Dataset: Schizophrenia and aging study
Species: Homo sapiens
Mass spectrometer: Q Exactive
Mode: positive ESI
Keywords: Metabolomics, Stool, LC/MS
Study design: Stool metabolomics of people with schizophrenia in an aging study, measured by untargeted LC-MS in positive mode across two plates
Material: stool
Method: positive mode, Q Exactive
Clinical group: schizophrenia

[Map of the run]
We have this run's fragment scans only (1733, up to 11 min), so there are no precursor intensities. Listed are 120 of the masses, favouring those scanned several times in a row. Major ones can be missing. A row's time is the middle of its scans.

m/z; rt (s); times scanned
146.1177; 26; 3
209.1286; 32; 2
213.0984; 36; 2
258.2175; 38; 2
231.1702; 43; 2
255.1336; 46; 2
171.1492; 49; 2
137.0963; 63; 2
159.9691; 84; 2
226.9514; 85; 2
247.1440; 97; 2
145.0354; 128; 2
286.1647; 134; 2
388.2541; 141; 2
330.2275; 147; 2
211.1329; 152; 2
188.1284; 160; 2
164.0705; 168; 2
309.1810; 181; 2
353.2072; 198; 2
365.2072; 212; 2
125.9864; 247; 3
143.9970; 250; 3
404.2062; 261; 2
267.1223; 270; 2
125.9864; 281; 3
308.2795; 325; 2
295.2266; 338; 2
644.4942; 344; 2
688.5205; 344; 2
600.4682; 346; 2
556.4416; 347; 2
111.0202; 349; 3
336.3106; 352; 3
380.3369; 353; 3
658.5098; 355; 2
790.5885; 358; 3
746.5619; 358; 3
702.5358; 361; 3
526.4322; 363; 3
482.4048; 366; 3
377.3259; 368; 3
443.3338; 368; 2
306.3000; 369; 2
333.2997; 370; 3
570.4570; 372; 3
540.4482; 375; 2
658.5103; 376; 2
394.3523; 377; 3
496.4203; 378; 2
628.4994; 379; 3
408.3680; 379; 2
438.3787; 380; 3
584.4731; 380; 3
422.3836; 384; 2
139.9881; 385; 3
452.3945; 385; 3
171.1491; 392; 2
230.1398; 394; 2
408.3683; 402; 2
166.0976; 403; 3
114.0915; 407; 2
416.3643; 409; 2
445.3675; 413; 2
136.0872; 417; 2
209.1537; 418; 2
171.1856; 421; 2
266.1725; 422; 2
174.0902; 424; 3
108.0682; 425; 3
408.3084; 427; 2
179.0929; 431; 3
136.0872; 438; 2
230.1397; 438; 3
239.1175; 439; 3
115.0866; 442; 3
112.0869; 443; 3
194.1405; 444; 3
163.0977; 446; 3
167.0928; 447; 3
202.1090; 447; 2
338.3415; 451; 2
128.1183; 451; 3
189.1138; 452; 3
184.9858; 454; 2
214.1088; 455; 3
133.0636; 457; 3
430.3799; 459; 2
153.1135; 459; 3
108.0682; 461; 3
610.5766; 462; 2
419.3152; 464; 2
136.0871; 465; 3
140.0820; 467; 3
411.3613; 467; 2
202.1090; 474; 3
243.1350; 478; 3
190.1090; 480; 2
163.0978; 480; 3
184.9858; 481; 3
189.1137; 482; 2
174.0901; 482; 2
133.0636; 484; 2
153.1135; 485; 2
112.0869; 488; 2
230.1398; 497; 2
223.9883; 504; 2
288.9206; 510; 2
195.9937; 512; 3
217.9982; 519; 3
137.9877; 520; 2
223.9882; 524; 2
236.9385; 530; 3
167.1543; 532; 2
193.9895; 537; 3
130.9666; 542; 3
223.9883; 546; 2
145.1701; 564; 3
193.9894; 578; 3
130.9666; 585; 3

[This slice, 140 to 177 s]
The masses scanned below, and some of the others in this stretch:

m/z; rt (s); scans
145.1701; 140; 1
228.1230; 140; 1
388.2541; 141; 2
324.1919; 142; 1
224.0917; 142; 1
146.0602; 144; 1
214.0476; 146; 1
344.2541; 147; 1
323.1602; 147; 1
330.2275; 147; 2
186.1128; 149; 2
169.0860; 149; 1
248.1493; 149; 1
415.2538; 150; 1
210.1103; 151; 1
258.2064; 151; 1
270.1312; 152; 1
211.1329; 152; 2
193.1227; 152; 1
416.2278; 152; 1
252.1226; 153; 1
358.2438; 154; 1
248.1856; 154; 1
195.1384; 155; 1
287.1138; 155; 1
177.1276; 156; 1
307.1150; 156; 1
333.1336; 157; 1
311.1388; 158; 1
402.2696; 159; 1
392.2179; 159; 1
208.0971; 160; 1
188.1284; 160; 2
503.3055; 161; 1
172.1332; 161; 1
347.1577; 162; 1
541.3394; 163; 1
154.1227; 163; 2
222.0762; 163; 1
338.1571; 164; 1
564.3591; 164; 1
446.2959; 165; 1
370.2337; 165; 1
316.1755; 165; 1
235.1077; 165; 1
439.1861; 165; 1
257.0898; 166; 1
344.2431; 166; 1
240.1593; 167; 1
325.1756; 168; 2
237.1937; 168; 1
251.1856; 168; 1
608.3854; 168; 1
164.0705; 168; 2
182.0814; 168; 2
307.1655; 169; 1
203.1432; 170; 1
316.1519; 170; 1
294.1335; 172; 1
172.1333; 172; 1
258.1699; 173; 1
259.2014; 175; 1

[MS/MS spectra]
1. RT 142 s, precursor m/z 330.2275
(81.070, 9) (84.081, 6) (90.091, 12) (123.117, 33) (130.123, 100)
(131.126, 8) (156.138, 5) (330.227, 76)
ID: C17H32NO5+; most likely C17H31NO5 as [M+H]+. No structure assigned. (p = 0.98).
Fragment ions: 81.070 C6H9+ | 84.081 C5H10N+ | 90.091 C4H12NO+ | 123.117 C9H15+ | 130.123 C7H16NO+ | 156.138 C9H18NO+ | 330.227 C17H32NO5+ precursor

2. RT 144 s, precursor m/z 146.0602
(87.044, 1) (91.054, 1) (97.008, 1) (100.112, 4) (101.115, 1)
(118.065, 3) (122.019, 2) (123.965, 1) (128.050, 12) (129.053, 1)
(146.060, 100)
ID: The ion is C9H8NO+. (p = 0.98).
Fragment ions: 91.054 C7H7+ (loss of C2HNO) | 118.065 C8H8N+ (loss of CO) | 128.050 C9H6N+ (loss of H2O) | 146.060 C9H8NO+ precursor

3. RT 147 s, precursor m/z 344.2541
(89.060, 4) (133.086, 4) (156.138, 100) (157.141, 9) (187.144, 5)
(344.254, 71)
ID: C17H34N3O4+; most likely C17H33N3O4 as [M+H]+. No structure assigned. (p = 0.84).
Fragment ions: 156.138 C9H18NO+ | 187.144 C9H19N2O2+ | 344.254 C17H34N3O4+ precursor

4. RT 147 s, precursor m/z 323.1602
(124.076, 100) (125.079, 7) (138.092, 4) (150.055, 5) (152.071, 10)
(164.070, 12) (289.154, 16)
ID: Best ion formula, uncertain: C16H23N2O5+. (p = 0.81).
Fragment ions: 124.076 C7H10NO+ | 138.092 C8H12NO+ | 150.055 C8H8NO2+ | 152.071 C8H10NO2+ | 164.070 C9H10NO2+

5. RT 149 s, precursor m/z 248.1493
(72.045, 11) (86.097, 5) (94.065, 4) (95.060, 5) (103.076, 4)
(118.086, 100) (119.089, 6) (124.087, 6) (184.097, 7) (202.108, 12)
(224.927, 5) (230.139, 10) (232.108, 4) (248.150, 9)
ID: [M+H]+ of C11H21NO5, probably CCOC(=O)CCNC(=O)C(O)C(C)(C)CO. (p = 0.72). Likely class: Carboxylic acids and derivatives.
Chance of each structure for C11H21NO5 [M+H]+: CCOC(=O)CCNC(=O)C(O)C(C)(C)CO (72%) | none of these (28%)
Fragment ions: 72.045 C3H6NO+ | 86.097 C5H12N+ | 94.065 C6H8N+ | 103.076 C5H11O2+ | 118.086 C5H12NO2+ from *NCCC(=O)OCC | 184.097 C9H14NO3+ | 202.108 C9H16NO4+ (loss of C2H6O) | 230.139 C11H20NO4+ (loss of H2O) | 248.150 C11H22NO5+ precursor

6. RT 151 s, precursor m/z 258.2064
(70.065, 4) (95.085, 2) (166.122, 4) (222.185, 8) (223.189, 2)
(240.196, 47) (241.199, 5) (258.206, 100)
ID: C14H28NO3+; most likely C14H27NO3 as [M+H]+. No structure assigned. (p = 0.94).
Chance of each structure for C14H27NO3 [M+H]+: CC1NC(CCCCCCCC(=O)O)CCC1O (21%) | none of these (79%)
Fragment ions: 70.065 C4H8N+ | 95.085 C7H11+ | 222.185 C14H24NO+ (loss of 2 H2O) | 240.196 C14H26NO2+ (loss of H2O) | 258.206 C14H28NO3+ precursor

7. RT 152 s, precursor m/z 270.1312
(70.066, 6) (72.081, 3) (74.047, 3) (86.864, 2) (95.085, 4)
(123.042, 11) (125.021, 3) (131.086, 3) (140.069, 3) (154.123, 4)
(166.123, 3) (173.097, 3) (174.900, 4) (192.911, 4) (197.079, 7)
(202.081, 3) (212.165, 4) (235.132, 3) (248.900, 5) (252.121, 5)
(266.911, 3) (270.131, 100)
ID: Elutes with scan 5, and the two masses fit one molecule, C11H21NO5, as [M+H]+ there and [M+Na]+ here. That would make the ion C11H21NNaO5+.
Fragment ions: 70.066 C4H8N+ | 72.081 C4H10N+ | 95.085 C7H11+ | 123.042 C5H8NaO2+ | 125.021 C4H6NaO3+ | 131.086 C10H11+ | 140.069 C5H11NNaO2+ | 154.123 C9H16NO+ | 166.123 C10H16NO+ | 197.079 C8H14NaO4+ (loss of C3H7NO) | 252.121 C11H19NNaO4+ (loss of H2O) | 270.131 C11H21NNaO5+ precursor

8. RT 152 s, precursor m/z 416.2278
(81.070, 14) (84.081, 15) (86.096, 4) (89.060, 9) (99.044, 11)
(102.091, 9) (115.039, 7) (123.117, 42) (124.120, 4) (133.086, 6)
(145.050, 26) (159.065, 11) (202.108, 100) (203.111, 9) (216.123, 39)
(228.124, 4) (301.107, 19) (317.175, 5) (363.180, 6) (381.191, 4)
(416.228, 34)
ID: C20H34NO8+; most likely C20H33NO8 as [M+H]+. No structure assigned. (p = 0.93).
Fragment ions: 81.070 C6H9+ | 84.081 C5H10N+ | 86.096 C5H12N+ | 89.060 C4H9O2+ | 99.044 C5H7O2+ | 102.091 C5H12NO+ | 115.039 C5H7O3+ | 123.117 C9H15+ | 133.086 C6H13O3+ | 145.050 C6H9O4+ | 159.065 C7H11O4+ | 202.108 C9H16NO4+ | 216.123 C10H18NO4+ | 228.124 C11H18NO4+ | 317.175 C19H25O4+ | 363.180 C20H27O6+ (loss of 2 H2O + NH3) | 381.191 C20H29O7+ (loss of H2O + NH3) | 416.228 C20H34NO8+ precursor

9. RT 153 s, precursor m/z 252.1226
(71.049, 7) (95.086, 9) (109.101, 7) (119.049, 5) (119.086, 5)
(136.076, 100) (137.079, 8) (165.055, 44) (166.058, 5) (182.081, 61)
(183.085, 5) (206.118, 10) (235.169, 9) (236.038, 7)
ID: Formula C13H17NO4, ion [M+H]+. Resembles Tyr-C4:0 (CCCC(=O)NC(Cc1ccc(O)cc1)C(=O)O) but not peak for peak; possibly an isomer.
Fragment ions: 71.049 C4H7O+ | 119.049 C8H7O+ | 136.076 C8H10NO+ | 165.055 C9H9O3+ (loss of C4H9NO) | 182.081 C9H12NO3+ (loss of C4H6O) | 206.118 C12H16NO2+ (loss of CH2O2)

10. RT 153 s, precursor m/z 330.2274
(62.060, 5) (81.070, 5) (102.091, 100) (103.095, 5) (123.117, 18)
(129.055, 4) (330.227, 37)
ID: C17H32NO5+; most likely C17H31NO5 as [M+H]+. No structure assigned. (p = 0.90).
Chance of each structure for C17H31NO5 [M+H]+: CCOC(=O)CCC(=O)OC1CC(C)(C)N(CCO)C(C)(C)C1 (in silico) (20%) | CCOC(=O)CCC(=O)OC(C)N1C(C)(C)CC(O)CC1(C)C (3%) | none of these (77%)
Fragment ions: 62.060 C2H8NO+ | 81.070 C6H9+ | 102.091 C5H12NO+ | 123.117 C9H15+ | 129.055 C6H9O3+ | 330.227 C17H32NO5+ precursor

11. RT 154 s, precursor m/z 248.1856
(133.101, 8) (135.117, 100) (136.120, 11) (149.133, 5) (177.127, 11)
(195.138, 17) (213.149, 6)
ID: The ion is C12H26NO4+. (p = 0.99).
Fragment ions: 133.101 C10H13+ | 135.117 C10H15+ | 149.133 C11H17+ | 177.127 C12H17O+ | 195.138 C12H19O2+ (loss of 2 H2O + NH3) | 213.149 C12H21O3+ (loss of H2O + NH3)

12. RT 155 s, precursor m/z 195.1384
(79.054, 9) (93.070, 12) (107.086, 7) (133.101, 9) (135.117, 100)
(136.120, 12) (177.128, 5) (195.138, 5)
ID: The ion is C12H19O2+. (p = 1.00).
Fragment ions: 79.054 C6H7+ | 93.070 C7H9+ | 107.086 C8H11+ (loss of C4H8O2) | 133.101 C10H13+ (loss of C2H6O2) | 135.117 C10H15+ (loss of C2H4O2) | 177.128 C12H17O+ (loss of H2O) | 195.138 C12H19O2+ precursor

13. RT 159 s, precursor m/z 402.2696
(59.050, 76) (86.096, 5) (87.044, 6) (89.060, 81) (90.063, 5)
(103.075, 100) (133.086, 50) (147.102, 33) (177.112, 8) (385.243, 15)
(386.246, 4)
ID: [M+NH4]+ of C17H36O9; best candidate, uncertain: COCCOCCOCCOCCOCCOCCOCCOCCO. (p = 0.70). Likely class: Organooxygen compounds.
Chance of each structure for C17H36O9 [M+NH4]+: COCCOCCOCCOCCOCCOCCOCCOCCO (70%) | none of these (30%)
Fragment ions: 59.050 C3H7O+ | 87.044 C4H7O2+ | 89.060 C4H9O2+ | 103.075 C5H11O2+ | 133.086 C6H13O3+ | 147.102 C7H15O3+ | 177.112 C8H17O4+ | 385.243 C17H37O9+ (loss of NH3)

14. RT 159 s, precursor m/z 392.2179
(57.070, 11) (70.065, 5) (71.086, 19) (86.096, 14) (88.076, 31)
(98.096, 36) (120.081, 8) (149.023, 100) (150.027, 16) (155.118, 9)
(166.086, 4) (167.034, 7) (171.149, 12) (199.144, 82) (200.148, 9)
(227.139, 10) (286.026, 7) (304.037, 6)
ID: Best ion formula, uncertain: C20H30N3O5+. (p = 0.62).
Fragment ions: 57.070 C4H9+ | 70.065 C4H8N+ | 71.086 C5H11+ | 86.096 C5H12N+ | 88.076 C4H10NO+ | 98.096 C6H12N+ | 120.081 C8H10N+ | 149.023 C8H5O3+ | 155.118 C8H15N2O+ | 166.086 C9H12NO2+ | 167.034 C8H7O4+ | 171.149 C9H19N2O+ | 199.144 C10H19N2O2+ | 227.139 C11H19N2O3+

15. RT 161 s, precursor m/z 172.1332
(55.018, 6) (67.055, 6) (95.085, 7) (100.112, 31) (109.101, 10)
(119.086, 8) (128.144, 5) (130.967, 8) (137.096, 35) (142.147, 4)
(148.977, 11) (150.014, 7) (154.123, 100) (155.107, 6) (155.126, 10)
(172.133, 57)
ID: C9H17NO2, [M+H]+: gabapentin or an isomer (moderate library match). NCC1(CC(=O)O)CCCCC1.
Fragment ions: 55.018 C3H3O+ | 67.055 C5H7+ | 95.085 C7H11+ (loss of C2H7NO2) | 109.101 C8H13+ (loss of CH5NO2) | 119.086 C9H11+ (loss of 2 H2O + NH3) | 137.096 C9H13O+ (loss of H2O + NH3) | 154.123 C9H16NO+ (loss of H2O) | 155.107 C9H15O2+ (loss of NH3) | 172.133 C9H18NO2+ precursor

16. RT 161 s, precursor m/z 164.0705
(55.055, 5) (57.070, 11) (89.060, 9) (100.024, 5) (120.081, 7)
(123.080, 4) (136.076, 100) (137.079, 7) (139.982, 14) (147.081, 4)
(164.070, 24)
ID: The ion is C9H10NO2+. (p = 1.00).
Chance of each structure for C9H11NO3 [M+H-H2O]+: Tyrosine, NC(Cc1ccc(O)cc1)C(=O)O (15%) | none of these (85%)
Fragment ions: 55.055 C4H7+ | 120.081 C8H10N+ (loss of CO2) | 136.076 C8H10NO+ (loss of CO) | 164.070 C9H10NO2+ precursor

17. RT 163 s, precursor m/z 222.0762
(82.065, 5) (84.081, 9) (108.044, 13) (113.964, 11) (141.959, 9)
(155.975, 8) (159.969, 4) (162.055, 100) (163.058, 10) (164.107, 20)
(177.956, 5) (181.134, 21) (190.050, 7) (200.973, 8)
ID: C11H12NO4+; most likely C11H11NO4 as [M+H]+. No structure assigned. (p = 0.81).
Fragment ions: 82.065 C5H8N+ | 108.044 C6H6NO+ | 162.055 C9H8NO2+ (loss of C2H4O2) | 190.050 C10H8NO3+ (loss of CH4O)

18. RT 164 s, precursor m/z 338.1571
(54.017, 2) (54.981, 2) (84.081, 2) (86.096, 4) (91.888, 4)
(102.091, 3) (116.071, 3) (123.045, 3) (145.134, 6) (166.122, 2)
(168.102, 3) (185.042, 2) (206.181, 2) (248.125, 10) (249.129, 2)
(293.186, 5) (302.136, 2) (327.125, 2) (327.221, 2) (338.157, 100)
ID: C15H25NNaO6+; most likely C15H25NO6 as [M+Na]+. No structure assigned. A better scan would help confirm this. (p = 0.92).
Fragment ions: 84.081 C5H10N+ | 86.096 C5H12N+ | 102.091 C5H12NO+ | 116.071 C5H10NO2+ | 123.045 C7H7O2+ | 166.122 C10H16NO+ | 168.102 C9H14NO2+ | 185.042 C6H10NaO5+ | 248.125 C12H19NNaO3+ (loss of C3H6O3) | 338.157 C15H25NNaO6+ precursor

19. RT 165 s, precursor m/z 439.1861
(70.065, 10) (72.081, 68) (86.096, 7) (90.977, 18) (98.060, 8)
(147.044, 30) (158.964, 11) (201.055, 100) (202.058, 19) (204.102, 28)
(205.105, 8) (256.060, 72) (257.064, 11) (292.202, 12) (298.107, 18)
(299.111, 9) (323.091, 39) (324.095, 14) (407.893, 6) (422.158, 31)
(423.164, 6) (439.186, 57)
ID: C24H27N2O6+; most likely C24H26N2O6 as [M+H]+. No structure assigned. (p = 0.83).
Fragment ions: 70.065 C4H8N+ | 72.081 C4H10N+ | 86.096 C5H12N+ | 98.060 C5H8NO+ | 147.044 C9H7O2+ | 201.055 C12H9O3+ | 204.102 C12H14NO2+ | 256.060 C14H10NO4+ | 298.107 C17H16NO4+ | 323.091 C19H15O5+ | 439.186 C24H27N2O6+ precursor

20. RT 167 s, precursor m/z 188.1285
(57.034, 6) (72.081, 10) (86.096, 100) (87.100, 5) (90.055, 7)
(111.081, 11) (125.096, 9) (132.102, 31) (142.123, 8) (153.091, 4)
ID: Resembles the [M+H]+ spectrum of C4:0 N-Acyl Leucine (CCCC(=O)NC(CC(C)C)C(=O)O, m/z 202.1438); the precursor differs by -CH2. That gives C9H17NO3 ([M+H]+). Treat the relationship as a lead only.
Fragment ions: 57.034 C3H5O+ | 72.081 C4H10N+ | 86.096 C5H12N+ | 132.102 C6H14NO2+ (loss of C3H4O) | 142.123 C8H16NO+ (loss of CH2O2) | 153.091 C9H13O2+ (loss of H2O + NH3)

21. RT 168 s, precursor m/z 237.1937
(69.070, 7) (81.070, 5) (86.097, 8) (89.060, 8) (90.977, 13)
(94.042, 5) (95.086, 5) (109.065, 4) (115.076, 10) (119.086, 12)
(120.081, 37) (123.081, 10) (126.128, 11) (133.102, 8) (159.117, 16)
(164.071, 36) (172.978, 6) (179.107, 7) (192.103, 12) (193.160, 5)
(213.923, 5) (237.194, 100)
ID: The ion is C12H26N2NaO+. Another ion of the same compound would help confirm this.

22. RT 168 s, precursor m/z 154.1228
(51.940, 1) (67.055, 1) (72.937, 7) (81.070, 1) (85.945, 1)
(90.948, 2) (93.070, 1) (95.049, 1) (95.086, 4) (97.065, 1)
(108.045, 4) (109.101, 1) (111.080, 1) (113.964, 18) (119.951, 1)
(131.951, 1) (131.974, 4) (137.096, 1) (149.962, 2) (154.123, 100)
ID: Reads as inorganic or metal-containing ion. (p = 0.80)

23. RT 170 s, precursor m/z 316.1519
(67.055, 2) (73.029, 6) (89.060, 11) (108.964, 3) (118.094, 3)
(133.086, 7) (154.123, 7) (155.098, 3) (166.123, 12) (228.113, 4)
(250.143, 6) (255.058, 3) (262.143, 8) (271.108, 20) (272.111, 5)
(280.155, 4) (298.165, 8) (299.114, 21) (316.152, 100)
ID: The ion is C16H23NNaO4+. Another ion of the same compound would help confirm this.

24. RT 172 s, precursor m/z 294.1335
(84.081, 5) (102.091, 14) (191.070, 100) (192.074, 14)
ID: C15H20NO5+; most likely C15H19NO5 as [M+H]+. No structure assigned. (p = 0.87).
Chance of each structure for C15H19NO5 [M+H]+: COc1ccc(C=CC(=O)NCCCC(=O)O)cc1OC (26%) | CCOC(=O)CNC(=O)C=Cc1ccc(OC)c(OC)c1 (7%) | COC(=O)CCNC(=O)C=Cc1ccc(OC)c(OC)c1 (3%) | none of these (64%)
Fragment ions: 84.081 C5H10N+ | 102.091 C5H12NO+ | 191.070 C11H11O3+

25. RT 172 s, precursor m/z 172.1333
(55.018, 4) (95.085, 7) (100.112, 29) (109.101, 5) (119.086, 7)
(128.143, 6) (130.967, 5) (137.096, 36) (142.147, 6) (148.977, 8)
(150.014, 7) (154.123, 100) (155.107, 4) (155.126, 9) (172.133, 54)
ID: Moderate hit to gabapentin, NCC1(CC(=O)O)CCCCC1; C9H17NO2 as [M+H]+. The formula is firmer than the structure.
Fragment ions: 55.018 C3H3O+ | 95.085 C7H11+ (loss of C2H7NO2) | 109.101 C8H13+ (loss of CH5NO2) | 119.086 C9H11+ (loss of 2 H2O + NH3) | 137.096 C9H13O+ (loss of H2O + NH3) | 154.123 C9H16NO+ (loss of H2O) | 155.107 C9H15O2+ (loss of NH3) | 172.133 C9H18NO2+ precursor

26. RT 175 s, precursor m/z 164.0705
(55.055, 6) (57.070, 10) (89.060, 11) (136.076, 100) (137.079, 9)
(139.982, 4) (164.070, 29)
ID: The ion is C9H10NO2+. (p = 0.95).
Fragment ions: 55.055 C4H7+ | 136.076 C8H10NO+ (loss of CO) | 164.070 C9H10NO2+ precursor

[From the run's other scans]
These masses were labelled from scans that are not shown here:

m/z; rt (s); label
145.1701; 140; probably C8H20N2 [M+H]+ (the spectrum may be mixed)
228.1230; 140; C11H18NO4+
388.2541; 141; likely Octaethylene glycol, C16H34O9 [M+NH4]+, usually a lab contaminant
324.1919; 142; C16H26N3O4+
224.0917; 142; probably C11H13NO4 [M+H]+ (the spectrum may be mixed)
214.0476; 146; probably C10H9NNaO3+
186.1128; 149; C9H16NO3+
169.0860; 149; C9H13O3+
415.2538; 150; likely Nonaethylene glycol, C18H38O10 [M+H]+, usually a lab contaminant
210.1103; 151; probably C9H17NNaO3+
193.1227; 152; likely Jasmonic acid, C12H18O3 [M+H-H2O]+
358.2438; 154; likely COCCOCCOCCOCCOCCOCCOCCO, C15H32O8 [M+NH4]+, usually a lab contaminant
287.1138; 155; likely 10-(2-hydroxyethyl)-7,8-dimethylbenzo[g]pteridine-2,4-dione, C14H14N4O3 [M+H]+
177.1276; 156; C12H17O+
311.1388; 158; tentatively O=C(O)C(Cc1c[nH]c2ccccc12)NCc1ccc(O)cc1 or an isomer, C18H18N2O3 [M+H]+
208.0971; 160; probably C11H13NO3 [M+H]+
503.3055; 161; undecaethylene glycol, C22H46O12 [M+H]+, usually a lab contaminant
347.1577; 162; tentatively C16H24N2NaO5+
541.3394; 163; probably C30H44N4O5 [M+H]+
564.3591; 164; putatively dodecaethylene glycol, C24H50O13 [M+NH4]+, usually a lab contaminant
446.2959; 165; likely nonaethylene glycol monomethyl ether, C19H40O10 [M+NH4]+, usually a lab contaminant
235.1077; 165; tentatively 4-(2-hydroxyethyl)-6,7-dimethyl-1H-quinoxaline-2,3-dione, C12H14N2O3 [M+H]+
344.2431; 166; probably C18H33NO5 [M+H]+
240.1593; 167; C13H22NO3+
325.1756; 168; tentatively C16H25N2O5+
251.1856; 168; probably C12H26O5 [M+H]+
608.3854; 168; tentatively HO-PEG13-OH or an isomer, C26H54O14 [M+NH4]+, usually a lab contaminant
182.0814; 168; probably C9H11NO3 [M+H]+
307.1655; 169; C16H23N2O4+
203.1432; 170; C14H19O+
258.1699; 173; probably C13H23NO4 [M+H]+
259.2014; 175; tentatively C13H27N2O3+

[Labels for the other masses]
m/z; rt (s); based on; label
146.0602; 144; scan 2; C9H8NO+
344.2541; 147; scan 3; probably C17H33N3O4 [M+H]+
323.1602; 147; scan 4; tentatively C16H23N2O5+
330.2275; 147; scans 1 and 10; probably C17H31NO5 [M+H]+
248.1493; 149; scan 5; likely CCOC(=O)CCNC(=O)C(O)C(C)(C)CO, C11H21NO5 [M+H]+
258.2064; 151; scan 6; probably C14H27NO3 [M+H]+
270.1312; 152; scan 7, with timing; probably [M+Na]+ of the molecule that gives 248.1493 (likely CCOC(=O)CCNC(=O)C(O)C(C)(C)CO)
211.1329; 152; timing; probably [M+H]+ of the molecule that gives 193.1227 (likely Jasmonic acid)
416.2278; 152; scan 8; probably C20H33NO8 [M+H]+
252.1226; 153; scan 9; tentatively Tyr-C4:0 or an isomer, C13H17NO4 [M+H]+
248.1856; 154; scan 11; C12H26NO4+
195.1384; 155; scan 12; C12H19O2+
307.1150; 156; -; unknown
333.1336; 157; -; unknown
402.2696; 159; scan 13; tentatively COCCOCCOCCOCCOCCOCCOCCOCCO, C17H36O9 [M+NH4]+, usually a lab contaminant
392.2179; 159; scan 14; tentatively C20H30N3O5+
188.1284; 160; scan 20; probably C9H17NO3 [M+H]+
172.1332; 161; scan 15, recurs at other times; tentatively gabapentin or an isomer, C9H17NO2 [M+H]+ (perhaps background, or a peak's tail)
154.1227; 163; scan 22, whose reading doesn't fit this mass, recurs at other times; unknown (perhaps background, or a peak's tail)
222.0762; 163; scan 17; probably C11H11NO4 [M+H]+
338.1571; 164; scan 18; probably C15H25NO6 [M+Na]+
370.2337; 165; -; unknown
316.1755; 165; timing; probably [M+H]+ of the molecule that gives 338.1571 (C15H25NO6)
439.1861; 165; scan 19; probably C24H26N2O6 [M+H]+
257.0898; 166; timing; probably [M+Na]+ of the molecule that gives 235.1077 (C12H14N2O3)
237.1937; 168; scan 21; probably C12H26N2NaO+
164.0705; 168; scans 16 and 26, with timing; probably [M+H-H2O]+ of the molecule that gives 182.0814 (C9H11NO3)
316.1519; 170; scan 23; probably C16H23NNaO4+
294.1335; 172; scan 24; probably C15H19NO5 [M+H]+
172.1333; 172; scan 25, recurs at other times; tentatively gabapentin or an isomer, C9H17NO2 [M+H]+ (perhaps background, or a peak's tail)

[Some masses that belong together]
- At 149 s, 2 masses probably come from one molecule, likely CCOC(=O)CCNC(=O)C(O)C(C)(C)CO (C11H21NO5): 248.1493 [M+H]+ and 270.1312 [M+Na]+.
- At 152 s, 2 masses probably come from one molecule, likely Jasmonic acid (C12H18O3): 193.1227 [M+H-H2O]+ and 211.1329 [M+H]+.
- At 164 s, 2 masses probably come from one molecule, C15H25NO6: 338.1571 [M+Na]+ and 316.1755 [M+H]+.
- At 165 s, 2 masses probably come from one molecule, tentatively 4-(2-hydroxyethyl)-6,7-dimethyl-1H-quinoxaline-2,3-dione (C12H14N2O3): 235.1077 [M+H]+ and 257.0898 [M+Na]+.
- At 168 s, 2 masses probably come from one molecule, C9H11NO3: 182.0814 [M+H]+ and 164.0705 [M+H-H2O]+.